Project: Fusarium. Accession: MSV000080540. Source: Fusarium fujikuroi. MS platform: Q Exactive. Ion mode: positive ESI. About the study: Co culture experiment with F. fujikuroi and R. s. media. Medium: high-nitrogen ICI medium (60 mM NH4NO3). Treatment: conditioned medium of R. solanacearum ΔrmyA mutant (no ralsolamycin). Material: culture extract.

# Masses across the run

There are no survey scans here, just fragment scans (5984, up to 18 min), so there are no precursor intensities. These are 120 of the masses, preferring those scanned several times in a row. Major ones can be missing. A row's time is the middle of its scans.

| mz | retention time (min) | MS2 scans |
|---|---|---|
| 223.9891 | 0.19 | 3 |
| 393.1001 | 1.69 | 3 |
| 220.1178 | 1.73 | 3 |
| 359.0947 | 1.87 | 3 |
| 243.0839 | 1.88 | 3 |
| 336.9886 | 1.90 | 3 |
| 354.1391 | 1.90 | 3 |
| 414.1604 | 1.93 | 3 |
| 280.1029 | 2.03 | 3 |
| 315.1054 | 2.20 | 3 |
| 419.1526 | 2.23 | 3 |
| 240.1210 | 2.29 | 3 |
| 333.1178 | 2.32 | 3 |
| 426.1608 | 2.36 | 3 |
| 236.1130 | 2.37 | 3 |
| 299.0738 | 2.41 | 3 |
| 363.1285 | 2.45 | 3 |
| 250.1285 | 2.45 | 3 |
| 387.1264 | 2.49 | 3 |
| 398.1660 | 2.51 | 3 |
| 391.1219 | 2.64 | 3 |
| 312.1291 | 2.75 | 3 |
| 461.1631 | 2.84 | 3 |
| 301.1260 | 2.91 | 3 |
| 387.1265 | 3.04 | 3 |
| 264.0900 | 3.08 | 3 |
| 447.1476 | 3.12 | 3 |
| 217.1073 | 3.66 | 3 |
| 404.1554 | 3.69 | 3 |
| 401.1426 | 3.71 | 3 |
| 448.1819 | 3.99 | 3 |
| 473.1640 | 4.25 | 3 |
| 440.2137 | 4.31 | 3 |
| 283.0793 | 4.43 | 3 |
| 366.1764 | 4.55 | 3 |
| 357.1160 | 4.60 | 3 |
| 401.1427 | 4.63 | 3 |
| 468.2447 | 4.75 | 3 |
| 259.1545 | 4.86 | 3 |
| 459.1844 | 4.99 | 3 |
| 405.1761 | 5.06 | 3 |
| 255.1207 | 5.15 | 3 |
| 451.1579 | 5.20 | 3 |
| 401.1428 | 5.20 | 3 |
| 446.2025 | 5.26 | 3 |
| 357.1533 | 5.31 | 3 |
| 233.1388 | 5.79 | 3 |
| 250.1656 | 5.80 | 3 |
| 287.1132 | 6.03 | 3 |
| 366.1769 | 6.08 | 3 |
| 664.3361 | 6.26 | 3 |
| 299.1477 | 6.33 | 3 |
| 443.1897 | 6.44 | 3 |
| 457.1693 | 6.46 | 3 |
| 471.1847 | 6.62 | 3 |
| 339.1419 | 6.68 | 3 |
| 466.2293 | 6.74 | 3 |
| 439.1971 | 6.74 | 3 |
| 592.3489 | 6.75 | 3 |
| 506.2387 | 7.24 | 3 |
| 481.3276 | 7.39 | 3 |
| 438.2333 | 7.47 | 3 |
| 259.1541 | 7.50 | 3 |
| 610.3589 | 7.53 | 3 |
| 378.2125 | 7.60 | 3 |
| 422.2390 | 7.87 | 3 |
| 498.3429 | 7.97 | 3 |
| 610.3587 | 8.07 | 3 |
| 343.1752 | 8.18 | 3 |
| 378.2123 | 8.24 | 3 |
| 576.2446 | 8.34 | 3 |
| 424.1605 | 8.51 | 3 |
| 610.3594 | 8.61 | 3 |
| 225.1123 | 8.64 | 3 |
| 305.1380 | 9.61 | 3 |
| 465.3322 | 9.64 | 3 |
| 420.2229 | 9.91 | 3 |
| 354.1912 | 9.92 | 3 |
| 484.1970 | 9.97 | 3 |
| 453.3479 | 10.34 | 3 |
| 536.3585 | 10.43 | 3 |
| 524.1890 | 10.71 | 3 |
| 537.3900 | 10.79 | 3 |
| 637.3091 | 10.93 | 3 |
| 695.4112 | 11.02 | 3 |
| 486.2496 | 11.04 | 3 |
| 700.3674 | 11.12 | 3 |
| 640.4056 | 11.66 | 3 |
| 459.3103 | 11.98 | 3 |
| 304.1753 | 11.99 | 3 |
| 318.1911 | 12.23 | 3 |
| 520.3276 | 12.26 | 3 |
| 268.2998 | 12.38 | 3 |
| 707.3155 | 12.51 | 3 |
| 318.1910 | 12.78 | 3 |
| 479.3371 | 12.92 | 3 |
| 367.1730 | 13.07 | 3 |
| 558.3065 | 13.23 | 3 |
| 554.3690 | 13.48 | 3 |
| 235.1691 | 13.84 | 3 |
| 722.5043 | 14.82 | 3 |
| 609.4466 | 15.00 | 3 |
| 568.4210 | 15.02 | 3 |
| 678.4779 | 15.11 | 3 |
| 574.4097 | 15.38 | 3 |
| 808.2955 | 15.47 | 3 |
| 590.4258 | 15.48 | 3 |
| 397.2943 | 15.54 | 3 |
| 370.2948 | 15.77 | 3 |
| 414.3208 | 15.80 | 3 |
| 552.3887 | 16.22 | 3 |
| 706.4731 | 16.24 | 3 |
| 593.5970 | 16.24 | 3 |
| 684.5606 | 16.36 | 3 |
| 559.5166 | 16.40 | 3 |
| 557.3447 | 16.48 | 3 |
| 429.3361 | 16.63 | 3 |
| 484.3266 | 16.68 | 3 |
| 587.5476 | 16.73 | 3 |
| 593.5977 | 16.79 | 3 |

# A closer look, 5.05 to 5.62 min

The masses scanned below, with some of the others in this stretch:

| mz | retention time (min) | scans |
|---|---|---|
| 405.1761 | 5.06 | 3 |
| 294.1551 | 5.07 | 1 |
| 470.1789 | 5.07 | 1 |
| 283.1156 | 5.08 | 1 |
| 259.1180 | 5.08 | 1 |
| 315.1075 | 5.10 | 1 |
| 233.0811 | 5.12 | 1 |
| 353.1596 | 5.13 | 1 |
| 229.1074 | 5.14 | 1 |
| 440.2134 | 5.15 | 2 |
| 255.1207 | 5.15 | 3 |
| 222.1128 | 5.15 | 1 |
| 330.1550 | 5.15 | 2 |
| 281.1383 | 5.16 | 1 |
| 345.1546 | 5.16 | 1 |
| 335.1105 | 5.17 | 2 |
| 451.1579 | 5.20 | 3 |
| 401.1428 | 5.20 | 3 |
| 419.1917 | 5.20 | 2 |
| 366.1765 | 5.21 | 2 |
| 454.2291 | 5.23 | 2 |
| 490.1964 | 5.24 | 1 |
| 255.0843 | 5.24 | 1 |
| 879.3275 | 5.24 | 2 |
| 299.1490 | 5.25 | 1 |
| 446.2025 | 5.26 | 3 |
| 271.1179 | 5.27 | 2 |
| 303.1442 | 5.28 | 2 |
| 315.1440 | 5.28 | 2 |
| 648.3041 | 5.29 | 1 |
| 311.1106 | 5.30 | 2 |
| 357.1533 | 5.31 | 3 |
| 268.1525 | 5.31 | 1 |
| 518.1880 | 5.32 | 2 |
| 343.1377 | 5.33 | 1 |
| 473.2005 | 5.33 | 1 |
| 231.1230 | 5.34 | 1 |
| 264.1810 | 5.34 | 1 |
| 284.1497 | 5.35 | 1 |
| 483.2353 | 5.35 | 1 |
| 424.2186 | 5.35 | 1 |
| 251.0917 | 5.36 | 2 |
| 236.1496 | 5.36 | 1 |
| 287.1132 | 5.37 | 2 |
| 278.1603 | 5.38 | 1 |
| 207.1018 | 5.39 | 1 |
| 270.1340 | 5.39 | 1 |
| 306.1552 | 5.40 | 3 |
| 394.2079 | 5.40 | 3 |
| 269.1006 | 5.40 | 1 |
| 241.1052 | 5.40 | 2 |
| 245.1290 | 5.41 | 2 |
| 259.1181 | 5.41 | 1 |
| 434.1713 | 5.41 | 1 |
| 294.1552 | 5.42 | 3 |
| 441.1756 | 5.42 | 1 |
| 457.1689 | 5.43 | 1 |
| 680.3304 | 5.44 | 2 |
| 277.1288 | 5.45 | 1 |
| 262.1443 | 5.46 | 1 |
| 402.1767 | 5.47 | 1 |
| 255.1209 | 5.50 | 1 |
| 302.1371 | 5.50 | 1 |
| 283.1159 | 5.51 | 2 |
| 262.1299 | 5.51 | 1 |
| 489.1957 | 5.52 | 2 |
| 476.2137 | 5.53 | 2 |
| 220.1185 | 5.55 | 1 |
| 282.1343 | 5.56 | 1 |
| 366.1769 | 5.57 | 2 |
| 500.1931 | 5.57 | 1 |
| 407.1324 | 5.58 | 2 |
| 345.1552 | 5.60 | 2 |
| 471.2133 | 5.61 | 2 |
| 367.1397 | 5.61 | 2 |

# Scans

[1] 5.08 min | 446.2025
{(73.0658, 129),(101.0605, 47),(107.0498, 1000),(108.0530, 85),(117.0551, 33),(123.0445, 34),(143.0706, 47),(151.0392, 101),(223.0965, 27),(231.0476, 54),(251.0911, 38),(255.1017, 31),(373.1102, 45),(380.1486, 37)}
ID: Low-mass fragments fit 73.0658 C4H9O+.

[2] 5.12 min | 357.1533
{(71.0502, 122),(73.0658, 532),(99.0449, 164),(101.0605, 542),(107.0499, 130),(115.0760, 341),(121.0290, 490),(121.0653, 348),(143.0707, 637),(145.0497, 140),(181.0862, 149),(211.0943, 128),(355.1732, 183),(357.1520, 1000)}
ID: Low-mass fragments fit 107.0499 C7H7O+, 101.0605 C5H9O2+, 99.0449 C5H7O2+, 73.0658 C4H9O+, 71.0502 C4H7O+. Formula candidates: C11H26N4O7P+ 0.18; C15H26NaO8+ 0.09.

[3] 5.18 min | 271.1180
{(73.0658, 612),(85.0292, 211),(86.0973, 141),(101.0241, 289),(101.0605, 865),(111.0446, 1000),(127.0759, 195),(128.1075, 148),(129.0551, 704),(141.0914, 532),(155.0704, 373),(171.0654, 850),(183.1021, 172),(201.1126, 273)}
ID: Low-mass fragments fit 101.0605 C5H9O2+, 101.0241 C4H5O3+, 86.0973 C5H12N+, 85.0292 C4H5O2+, 73.0658 C4H9O+.

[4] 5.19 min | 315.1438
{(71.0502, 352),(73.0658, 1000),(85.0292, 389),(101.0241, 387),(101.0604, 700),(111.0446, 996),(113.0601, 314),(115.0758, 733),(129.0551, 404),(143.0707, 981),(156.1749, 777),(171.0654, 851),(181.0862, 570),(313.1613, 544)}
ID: Tentative composition C16H19N4O3+. This spectrum alone may not be enough to confirm it.
Peak formulas, by exact mass: m/z 71.0502 C4H7O+; m/z 73.0658 C4H9O+; m/z 85.0292 C4H5O2+; m/z 101.0241 C4H5O3+; m/z 101.0604 C5H9O2+; m/z 111.0446 C6H7O2+; m/z 113.0601 C6H9O2+; m/z 115.0758 C6H11O2+; m/z 129.0551 C6H9O3+; m/z 171.0654 C6H9N3O3+•; m/z 181.0862 C10H13O3+
Candidates, with the chance of each: Glutaminyl-tryptophan, NC(=O)CCC(N)C(=O)NC(Cc1c[nH]c2ccccc12)C(=O)O as [M+H-H2O]+ (0.10); NC1=NC(C(=O)NC(Cc2c[nH]c3ccccc23)C(=O)O)CC1 as [M+H]+ (in silico) (0.07); none of these (0.83)

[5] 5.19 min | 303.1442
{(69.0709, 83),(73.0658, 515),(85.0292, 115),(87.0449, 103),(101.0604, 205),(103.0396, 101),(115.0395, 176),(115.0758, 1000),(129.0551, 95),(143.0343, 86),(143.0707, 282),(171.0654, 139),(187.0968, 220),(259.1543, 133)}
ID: Tentative composition C14H23O7+.
Peak formulas, by exact mass: m/z 69.0709 C5H9+; m/z 73.0658 C4H9O+; m/z 85.0292 C4H5O2+; m/z 87.0449 C4H7O2+; m/z 101.0604 C5H9O2+; m/z 103.0396 C4H7O3+; m/z 115.0395 C5H7O3+; m/z 115.0758 C6H11O2+; m/z 129.0551 C6H9O3+; m/z 143.0343 C6H7O4+; m/z 171.0654 C8H11O4+; m/z 187.0968 C9H15O4+; m/z 259.1543 C13H23O5+

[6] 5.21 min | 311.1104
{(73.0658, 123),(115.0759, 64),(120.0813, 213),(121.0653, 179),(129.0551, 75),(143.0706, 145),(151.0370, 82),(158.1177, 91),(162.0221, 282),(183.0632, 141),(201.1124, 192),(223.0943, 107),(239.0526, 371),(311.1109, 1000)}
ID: Low-mass fragments fit 120.0813 C8H10N+, 73.0658 C4H9O+.

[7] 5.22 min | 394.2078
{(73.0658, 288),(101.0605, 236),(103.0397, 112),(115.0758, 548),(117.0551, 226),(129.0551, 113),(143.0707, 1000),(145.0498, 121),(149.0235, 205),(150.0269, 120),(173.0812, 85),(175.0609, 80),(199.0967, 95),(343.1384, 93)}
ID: Tentative composition C17H32NO9+.
Peak formulas, by exact mass: m/z 73.0658 C4H9O+; m/z 101.0605 C5H9O2+; m/z 103.0397 C4H7O3+; m/z 115.0758 C6H11O2+; m/z 117.0551 C5H9O3+; m/z 129.0551 C6H9O3+; m/z 145.0498 C6H9O4+; m/z 149.0235 C8H5O3+; m/z 173.0812 C8H13O4+; m/z 175.0609 C7H11O5+; m/z 199.0967 C10H15O4+

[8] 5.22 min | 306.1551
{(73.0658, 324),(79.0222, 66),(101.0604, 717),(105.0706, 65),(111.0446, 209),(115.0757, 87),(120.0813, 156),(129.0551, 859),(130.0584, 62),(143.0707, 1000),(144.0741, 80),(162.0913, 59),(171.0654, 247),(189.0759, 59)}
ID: Tentative composition C13H24NO7+.
Peak formulas, by exact mass: m/z 73.0658 C4H9O+; m/z 101.0604 C5H9O2+; m/z 105.0706 C8H9+; m/z 111.0446 C6H7O2+; m/z 115.0757 C6H11O2+; m/z 129.0551 C6H9O3+; m/z 162.0913 C10H12NO+; m/z 171.0654 C8H11O4+; m/z 189.0759 C8H13O5+

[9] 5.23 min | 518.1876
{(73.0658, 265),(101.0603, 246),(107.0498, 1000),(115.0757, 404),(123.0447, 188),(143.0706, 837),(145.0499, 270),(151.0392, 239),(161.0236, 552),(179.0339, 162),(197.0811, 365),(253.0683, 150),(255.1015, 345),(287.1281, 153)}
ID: Tentative composition C22H32NO13+.
Peak formulas, by exact mass: m/z 73.0658 C4H9O+; m/z 101.0603 C5H9O2+; m/z 107.0498 C7H7O+; m/z 115.0757 C6H11O2+; m/z 123.0447 C7H7O2+; m/z 145.0499 C6H9O4+; m/z 151.0392 C8H7O3+; m/z 161.0236 C9H5O3+; m/z 179.0339 C9H7O4+; m/z 197.0811 C10H13O4+; m/z 255.1015 C16H15O3+; m/z 287.1281 C17H19O4+

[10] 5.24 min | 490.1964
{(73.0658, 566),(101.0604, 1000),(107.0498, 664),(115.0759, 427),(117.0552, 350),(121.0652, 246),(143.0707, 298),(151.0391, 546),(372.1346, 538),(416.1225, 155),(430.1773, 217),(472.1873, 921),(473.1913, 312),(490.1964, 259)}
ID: Mass differences fit H2O to 472.1873, C2H4O2 to 430.1773. Low-mass fragments fit 117.0552 C5H9O3+, 101.0604 C5H9O2+, 73.0658 C4H9O+.

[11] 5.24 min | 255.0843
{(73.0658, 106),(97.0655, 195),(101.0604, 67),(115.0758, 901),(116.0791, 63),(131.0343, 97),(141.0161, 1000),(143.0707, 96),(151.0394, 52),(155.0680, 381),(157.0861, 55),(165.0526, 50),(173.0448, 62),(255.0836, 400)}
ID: Tentative composition C10H16NaO6+.
Peak formulas, by exact mass: m/z 73.0658 C4H9O+; m/z 97.0655 C6H9O+; m/z 101.0604 C5H9O2+; m/z 115.0758 C6H11O2+; m/z 131.0343 C5H7O4+; m/z 141.0161 C4H6NaO4+; m/z 151.0394 C8H7O3+; m/z 155.0680 C6H12NaO3+; m/z 157.0861 C8H13O3+; m/z 165.0526 C7H10NaO3+; m/z 173.0448 C7H9O5+; m/z 255.0836 precursor
Candidates for C10H16O6 [M+Na]+, with the chance of each: 6-(3-carboxypropanoyloxy)hexanoic acid, O=C(O)CCCCCOC(=O)CCC(=O)O (0.22); none of these (0.78)

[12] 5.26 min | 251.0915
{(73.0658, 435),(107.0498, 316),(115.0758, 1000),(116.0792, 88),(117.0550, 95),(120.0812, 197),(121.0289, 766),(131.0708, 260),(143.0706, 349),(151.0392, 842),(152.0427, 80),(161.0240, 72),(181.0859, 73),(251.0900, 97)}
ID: Formula only (level 4): C13H14O5, [M+H]+.
Peak formulas, by exact mass: m/z 73.0658 C4H9O+; m/z 107.0498 C7H7O+; m/z 115.0758 C6H11O2+; m/z 117.0550 C5H9O3+; m/z 121.0289 C7H5O2+; m/z 131.0708 C6H11O3+; m/z 151.0392 C8H7O3+; m/z 161.0240 C9H5O3+; m/z 181.0859 C10H13O3+; m/z 251.0900 precursor

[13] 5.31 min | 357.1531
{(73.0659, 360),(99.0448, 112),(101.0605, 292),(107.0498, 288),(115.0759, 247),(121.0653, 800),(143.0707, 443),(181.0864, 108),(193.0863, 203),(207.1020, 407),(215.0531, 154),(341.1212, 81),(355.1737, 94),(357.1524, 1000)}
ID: Low-mass fragments fit 101.0605 C5H9O2+, 99.0448 C5H7O2+, 73.0659 C4H9O+. Formula candidates: C17H25O8+ 0.38; C15H26NaO8+ 0.11.

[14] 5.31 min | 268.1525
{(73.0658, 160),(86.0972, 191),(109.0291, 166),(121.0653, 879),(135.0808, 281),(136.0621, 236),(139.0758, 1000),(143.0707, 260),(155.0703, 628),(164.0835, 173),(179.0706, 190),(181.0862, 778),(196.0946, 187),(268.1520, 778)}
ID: Low-mass fragments fit 86.0972 C5H12N+, 73.0658 C4H9O+. Formula candidates: C14H22NO4+ 0.24.

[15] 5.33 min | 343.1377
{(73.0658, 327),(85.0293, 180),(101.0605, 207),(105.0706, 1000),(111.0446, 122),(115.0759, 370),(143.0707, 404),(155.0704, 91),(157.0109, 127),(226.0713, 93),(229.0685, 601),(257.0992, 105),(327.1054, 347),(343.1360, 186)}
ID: Tentative composition C16H23O8+. This spectrum alone may not be enough to confirm it.
Peak formulas, by exact mass: m/z 73.0658 C4H9O+; m/z 85.0293 C4H5O2+; m/z 101.0605 C5H9O2+; m/z 105.0706 C8H9+; m/z 111.0446 C6H7O2+; m/z 115.0759 C6H11O2+; m/z 155.0704 C8H11O3+; m/z 343.1360 precursor

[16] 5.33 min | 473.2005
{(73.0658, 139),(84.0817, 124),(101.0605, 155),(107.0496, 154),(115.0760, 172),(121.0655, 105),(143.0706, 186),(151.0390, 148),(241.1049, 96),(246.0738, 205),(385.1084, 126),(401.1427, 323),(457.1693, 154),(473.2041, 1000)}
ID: Low-mass fragments fit 101.0605 C5H9O2+, 84.0817 C5H10N+, 73.0658 C4H9O+.

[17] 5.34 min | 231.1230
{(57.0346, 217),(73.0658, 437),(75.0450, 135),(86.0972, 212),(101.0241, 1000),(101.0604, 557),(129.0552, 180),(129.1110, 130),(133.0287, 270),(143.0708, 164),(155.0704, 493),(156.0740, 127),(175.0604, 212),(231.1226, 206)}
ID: Formula only (level 4): C11H18O5, [M+H]+.
Peak formulas, by exact mass: m/z 57.0346 C3H5O+; m/z 73.0658 C4H9O+; m/z 75.0450 C3H7O2+; m/z 101.0241 C4H5O3+; m/z 101.0604 C5H9O2+; m/z 129.0552 C6H9O3+; m/z 133.0287 C8H5O2+; m/z 155.0704 C8H11O3+; m/z 175.0604 C7H11O5+; m/z 231.1226 precursor

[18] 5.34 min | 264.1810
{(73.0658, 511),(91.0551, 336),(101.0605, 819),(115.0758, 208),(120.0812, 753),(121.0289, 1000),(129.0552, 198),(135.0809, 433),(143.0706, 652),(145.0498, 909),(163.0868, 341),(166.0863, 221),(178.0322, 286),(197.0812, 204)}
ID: Low-mass fragments fit 101.0605 C5H9O2+, 73.0658 C4H9O+.

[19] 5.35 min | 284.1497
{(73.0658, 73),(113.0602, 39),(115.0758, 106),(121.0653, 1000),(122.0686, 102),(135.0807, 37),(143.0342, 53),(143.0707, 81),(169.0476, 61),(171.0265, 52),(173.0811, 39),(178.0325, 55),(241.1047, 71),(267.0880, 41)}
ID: Low-mass fragments fit 73.0658 C4H9O+. Formula candidates: C14H22NO5+ 0.41.

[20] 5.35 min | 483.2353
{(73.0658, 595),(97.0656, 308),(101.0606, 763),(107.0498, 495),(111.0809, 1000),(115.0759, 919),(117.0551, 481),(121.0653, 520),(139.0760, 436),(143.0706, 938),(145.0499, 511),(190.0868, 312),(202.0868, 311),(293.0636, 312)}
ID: Low-mass fragments fit 117.0551 C5H9O3+, 101.0606 C5H9O2+, 97.0656 C6H9O+, 73.0658 C4H9O+.

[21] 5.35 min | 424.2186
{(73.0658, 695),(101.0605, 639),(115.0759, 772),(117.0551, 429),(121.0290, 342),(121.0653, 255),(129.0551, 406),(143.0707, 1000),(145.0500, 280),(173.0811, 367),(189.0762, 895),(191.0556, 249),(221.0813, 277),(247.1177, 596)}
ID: Low-mass fragments fit 117.0551 C5H9O3+, 101.0605 C5H9O2+, 73.0658 C4H9O+.

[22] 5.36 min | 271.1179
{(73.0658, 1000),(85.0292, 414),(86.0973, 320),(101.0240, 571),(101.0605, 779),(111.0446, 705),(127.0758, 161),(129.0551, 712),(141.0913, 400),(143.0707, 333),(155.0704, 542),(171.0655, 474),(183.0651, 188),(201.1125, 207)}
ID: Low-mass fragments fit 101.0605 C5H9O2+, 101.0240 C4H5O3+, 86.0973 C5H12N+, 85.0292 C4H5O2+, 73.0658 C4H9O+.

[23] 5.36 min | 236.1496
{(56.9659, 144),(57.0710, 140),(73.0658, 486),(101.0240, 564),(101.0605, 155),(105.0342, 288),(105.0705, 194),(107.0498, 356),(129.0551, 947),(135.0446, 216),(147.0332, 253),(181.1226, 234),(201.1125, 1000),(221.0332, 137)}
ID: Mass differences fit H2O + NH3 to 201.1125. Low-mass fragments fit 101.0605 C5H9O2+, 73.0658 C4H9O+, 57.0710 C4H9+. Formula candidates: C10H22NO5+ 0.33.

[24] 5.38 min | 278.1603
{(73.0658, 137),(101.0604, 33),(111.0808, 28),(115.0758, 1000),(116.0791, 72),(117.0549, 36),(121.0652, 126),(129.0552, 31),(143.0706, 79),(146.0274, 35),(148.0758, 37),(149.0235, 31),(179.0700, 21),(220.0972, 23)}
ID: Tentative composition C12H24NO6+. Another ion of the same compound would help confirm this.
Peak formulas, by exact mass: m/z 73.0658 C4H9O+; m/z 115.0758 C6H11O2+; m/z 121.0652 C8H9O+

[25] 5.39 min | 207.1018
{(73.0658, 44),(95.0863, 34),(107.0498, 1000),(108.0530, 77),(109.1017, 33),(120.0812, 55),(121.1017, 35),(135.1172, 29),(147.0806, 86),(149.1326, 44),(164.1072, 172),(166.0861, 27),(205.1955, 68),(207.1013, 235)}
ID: The ion is C12H15O3+.
Peak formulas, by exact mass: m/z 73.0658 C4H9O+; m/z 107.0498 C7H7O+; m/z 147.0806 C10H11O+; m/z 207.1013 precursor

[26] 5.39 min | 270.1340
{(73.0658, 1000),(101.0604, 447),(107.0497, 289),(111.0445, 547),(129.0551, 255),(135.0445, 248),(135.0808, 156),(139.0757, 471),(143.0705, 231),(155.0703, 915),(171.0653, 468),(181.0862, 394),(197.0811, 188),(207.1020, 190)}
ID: Tentative composition C13H20NO5+.
Peak formulas, by exact mass: m/z 73.0658 C4H9O+; m/z 101.0604 C5H9O2+; m/z 107.0497 C7H7O+; m/z 111.0445 C6H7O2+; m/z 129.0551 C6H9O3+; m/z 135.0445 C8H7O2+; m/z 135.0808 C9H11O+; m/z 139.0757 C8H11O2+; m/z 155.0703 C8H11O3+; m/z 171.0653 C8H11O4+; m/z 181.0862 C10H13O3+; m/z 197.0811 C10H13O4+; m/z 207.1020 C12H15O3+

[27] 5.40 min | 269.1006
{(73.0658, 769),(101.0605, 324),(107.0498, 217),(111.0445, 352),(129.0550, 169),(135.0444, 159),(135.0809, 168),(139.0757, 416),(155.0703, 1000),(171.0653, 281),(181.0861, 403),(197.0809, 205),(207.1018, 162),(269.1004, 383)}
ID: Low-mass fragments fit 101.0605 C5H9O2+, 73.0658 C4H9O+.

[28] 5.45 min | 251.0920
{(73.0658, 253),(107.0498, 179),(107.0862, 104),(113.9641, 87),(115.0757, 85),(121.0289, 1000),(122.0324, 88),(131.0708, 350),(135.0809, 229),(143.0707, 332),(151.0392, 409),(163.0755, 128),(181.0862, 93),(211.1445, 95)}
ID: Tentative composition C13H15O5+.
Peak formulas, by exact mass: m/z 73.0658 C4H9O+; m/z 107.0498 C7H7O+; m/z 107.0862 C8H11+; m/z 115.0757 C6H11O2+; m/z 121.0289 C7H5O2+; m/z 131.0708 C6H11O3+; m/z 135.0809 C9H11O+; m/z 151.0392 C8H7O3+; m/z 163.0755 C10H11O2+; m/z 181.0862 C10H13O3+

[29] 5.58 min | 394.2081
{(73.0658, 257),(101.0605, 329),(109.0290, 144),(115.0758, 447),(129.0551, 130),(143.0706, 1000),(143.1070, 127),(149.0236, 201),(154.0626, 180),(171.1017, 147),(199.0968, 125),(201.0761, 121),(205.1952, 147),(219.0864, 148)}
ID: Low-mass fragments fit 101.0605 C5H9O2+, 73.0658 C4H9O+. Formula candidates: C17H32NO9+ 0.37.

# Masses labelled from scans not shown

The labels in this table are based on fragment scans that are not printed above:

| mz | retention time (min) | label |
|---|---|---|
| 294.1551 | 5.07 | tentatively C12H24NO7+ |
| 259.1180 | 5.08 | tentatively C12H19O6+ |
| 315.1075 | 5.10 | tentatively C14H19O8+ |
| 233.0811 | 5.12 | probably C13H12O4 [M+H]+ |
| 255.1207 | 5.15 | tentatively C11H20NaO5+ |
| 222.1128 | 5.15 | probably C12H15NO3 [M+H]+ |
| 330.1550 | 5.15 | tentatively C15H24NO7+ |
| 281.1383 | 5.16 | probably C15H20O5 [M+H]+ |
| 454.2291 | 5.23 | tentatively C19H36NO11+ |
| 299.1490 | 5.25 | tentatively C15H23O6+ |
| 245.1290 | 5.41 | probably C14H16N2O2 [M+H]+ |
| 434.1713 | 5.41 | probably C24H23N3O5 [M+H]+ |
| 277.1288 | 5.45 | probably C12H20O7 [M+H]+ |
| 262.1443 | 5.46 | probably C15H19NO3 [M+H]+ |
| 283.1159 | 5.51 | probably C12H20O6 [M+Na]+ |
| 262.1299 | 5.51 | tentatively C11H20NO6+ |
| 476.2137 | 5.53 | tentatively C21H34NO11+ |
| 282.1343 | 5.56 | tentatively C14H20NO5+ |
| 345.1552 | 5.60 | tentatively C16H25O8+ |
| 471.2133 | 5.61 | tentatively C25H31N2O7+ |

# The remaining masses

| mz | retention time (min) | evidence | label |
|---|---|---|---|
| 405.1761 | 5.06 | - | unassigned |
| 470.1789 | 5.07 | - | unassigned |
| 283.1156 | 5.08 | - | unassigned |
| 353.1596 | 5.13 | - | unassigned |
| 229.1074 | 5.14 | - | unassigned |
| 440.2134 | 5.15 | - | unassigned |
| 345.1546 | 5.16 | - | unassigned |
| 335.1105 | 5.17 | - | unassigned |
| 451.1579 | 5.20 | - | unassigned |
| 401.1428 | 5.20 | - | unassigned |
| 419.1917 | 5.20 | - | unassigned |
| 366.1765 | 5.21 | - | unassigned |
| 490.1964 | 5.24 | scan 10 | unassigned |
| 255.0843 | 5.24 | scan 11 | tentatively C10H16NaO6+ |
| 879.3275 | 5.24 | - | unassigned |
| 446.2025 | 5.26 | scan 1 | unassigned |
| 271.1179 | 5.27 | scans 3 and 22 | unassigned |
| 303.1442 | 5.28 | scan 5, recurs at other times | tentatively C14H23O7+ (perhaps background, or a peak's tail) |
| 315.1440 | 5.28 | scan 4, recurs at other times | tentatively C16H19N4O3+ (perhaps background, or a peak's tail) |
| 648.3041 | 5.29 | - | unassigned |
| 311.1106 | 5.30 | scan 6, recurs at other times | unassigned (perhaps background, or a peak's tail) |
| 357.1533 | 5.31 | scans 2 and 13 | unassigned |
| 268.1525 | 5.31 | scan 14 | unassigned |
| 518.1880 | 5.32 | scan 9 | tentatively C22H32NO13+ |
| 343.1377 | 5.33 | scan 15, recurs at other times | tentatively C16H23O8+ (perhaps background, or a peak's tail) |
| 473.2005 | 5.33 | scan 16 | unassigned |
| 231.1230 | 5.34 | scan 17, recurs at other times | probably C11H18O5 [M+H]+ (perhaps background, or a peak's tail) |
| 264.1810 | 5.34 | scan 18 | unassigned |
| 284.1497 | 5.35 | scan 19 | unassigned |
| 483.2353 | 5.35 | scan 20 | unassigned |
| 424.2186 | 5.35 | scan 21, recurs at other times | unassigned (perhaps background, or a peak's tail) |
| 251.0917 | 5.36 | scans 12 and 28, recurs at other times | probably C13H14O5 [M+H]+ (perhaps background, or a peak's tail) |
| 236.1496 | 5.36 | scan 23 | unassigned |
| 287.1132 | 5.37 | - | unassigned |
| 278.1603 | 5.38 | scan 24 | tentatively C12H24NO6+ |
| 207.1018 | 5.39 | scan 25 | C12H15O3+ |
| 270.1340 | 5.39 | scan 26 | tentatively C13H20NO5+ |
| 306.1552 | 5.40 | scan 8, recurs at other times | tentatively C13H24NO7+ (perhaps background, or a peak's tail) |
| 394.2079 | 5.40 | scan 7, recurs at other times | tentatively C17H32NO9+ (perhaps background, or a peak's tail) |
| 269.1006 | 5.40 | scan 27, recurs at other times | unassigned (perhaps background, or a peak's tail) |
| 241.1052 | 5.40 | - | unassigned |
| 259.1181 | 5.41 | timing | probably [M+H-H2O]+ of the molecule that gives 277.1288 (C12H20O7) |
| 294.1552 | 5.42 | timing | probably [M+NH4]+ of the molecule that gives 277.1288 (C12H20O7) |
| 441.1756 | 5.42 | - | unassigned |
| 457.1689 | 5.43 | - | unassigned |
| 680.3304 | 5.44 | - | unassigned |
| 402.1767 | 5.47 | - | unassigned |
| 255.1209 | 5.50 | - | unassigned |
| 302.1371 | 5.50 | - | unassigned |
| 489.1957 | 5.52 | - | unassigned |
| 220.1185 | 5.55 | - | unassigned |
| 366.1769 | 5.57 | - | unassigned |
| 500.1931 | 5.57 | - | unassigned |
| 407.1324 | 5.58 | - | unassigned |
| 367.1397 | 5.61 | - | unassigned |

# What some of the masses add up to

- At 5.45 min, 3 masses probably come from one molecule, C12H20O7: 277.1288 [M+H]+, 294.1552 [M+NH4]+ and 259.1181 [M+H-H2O]+.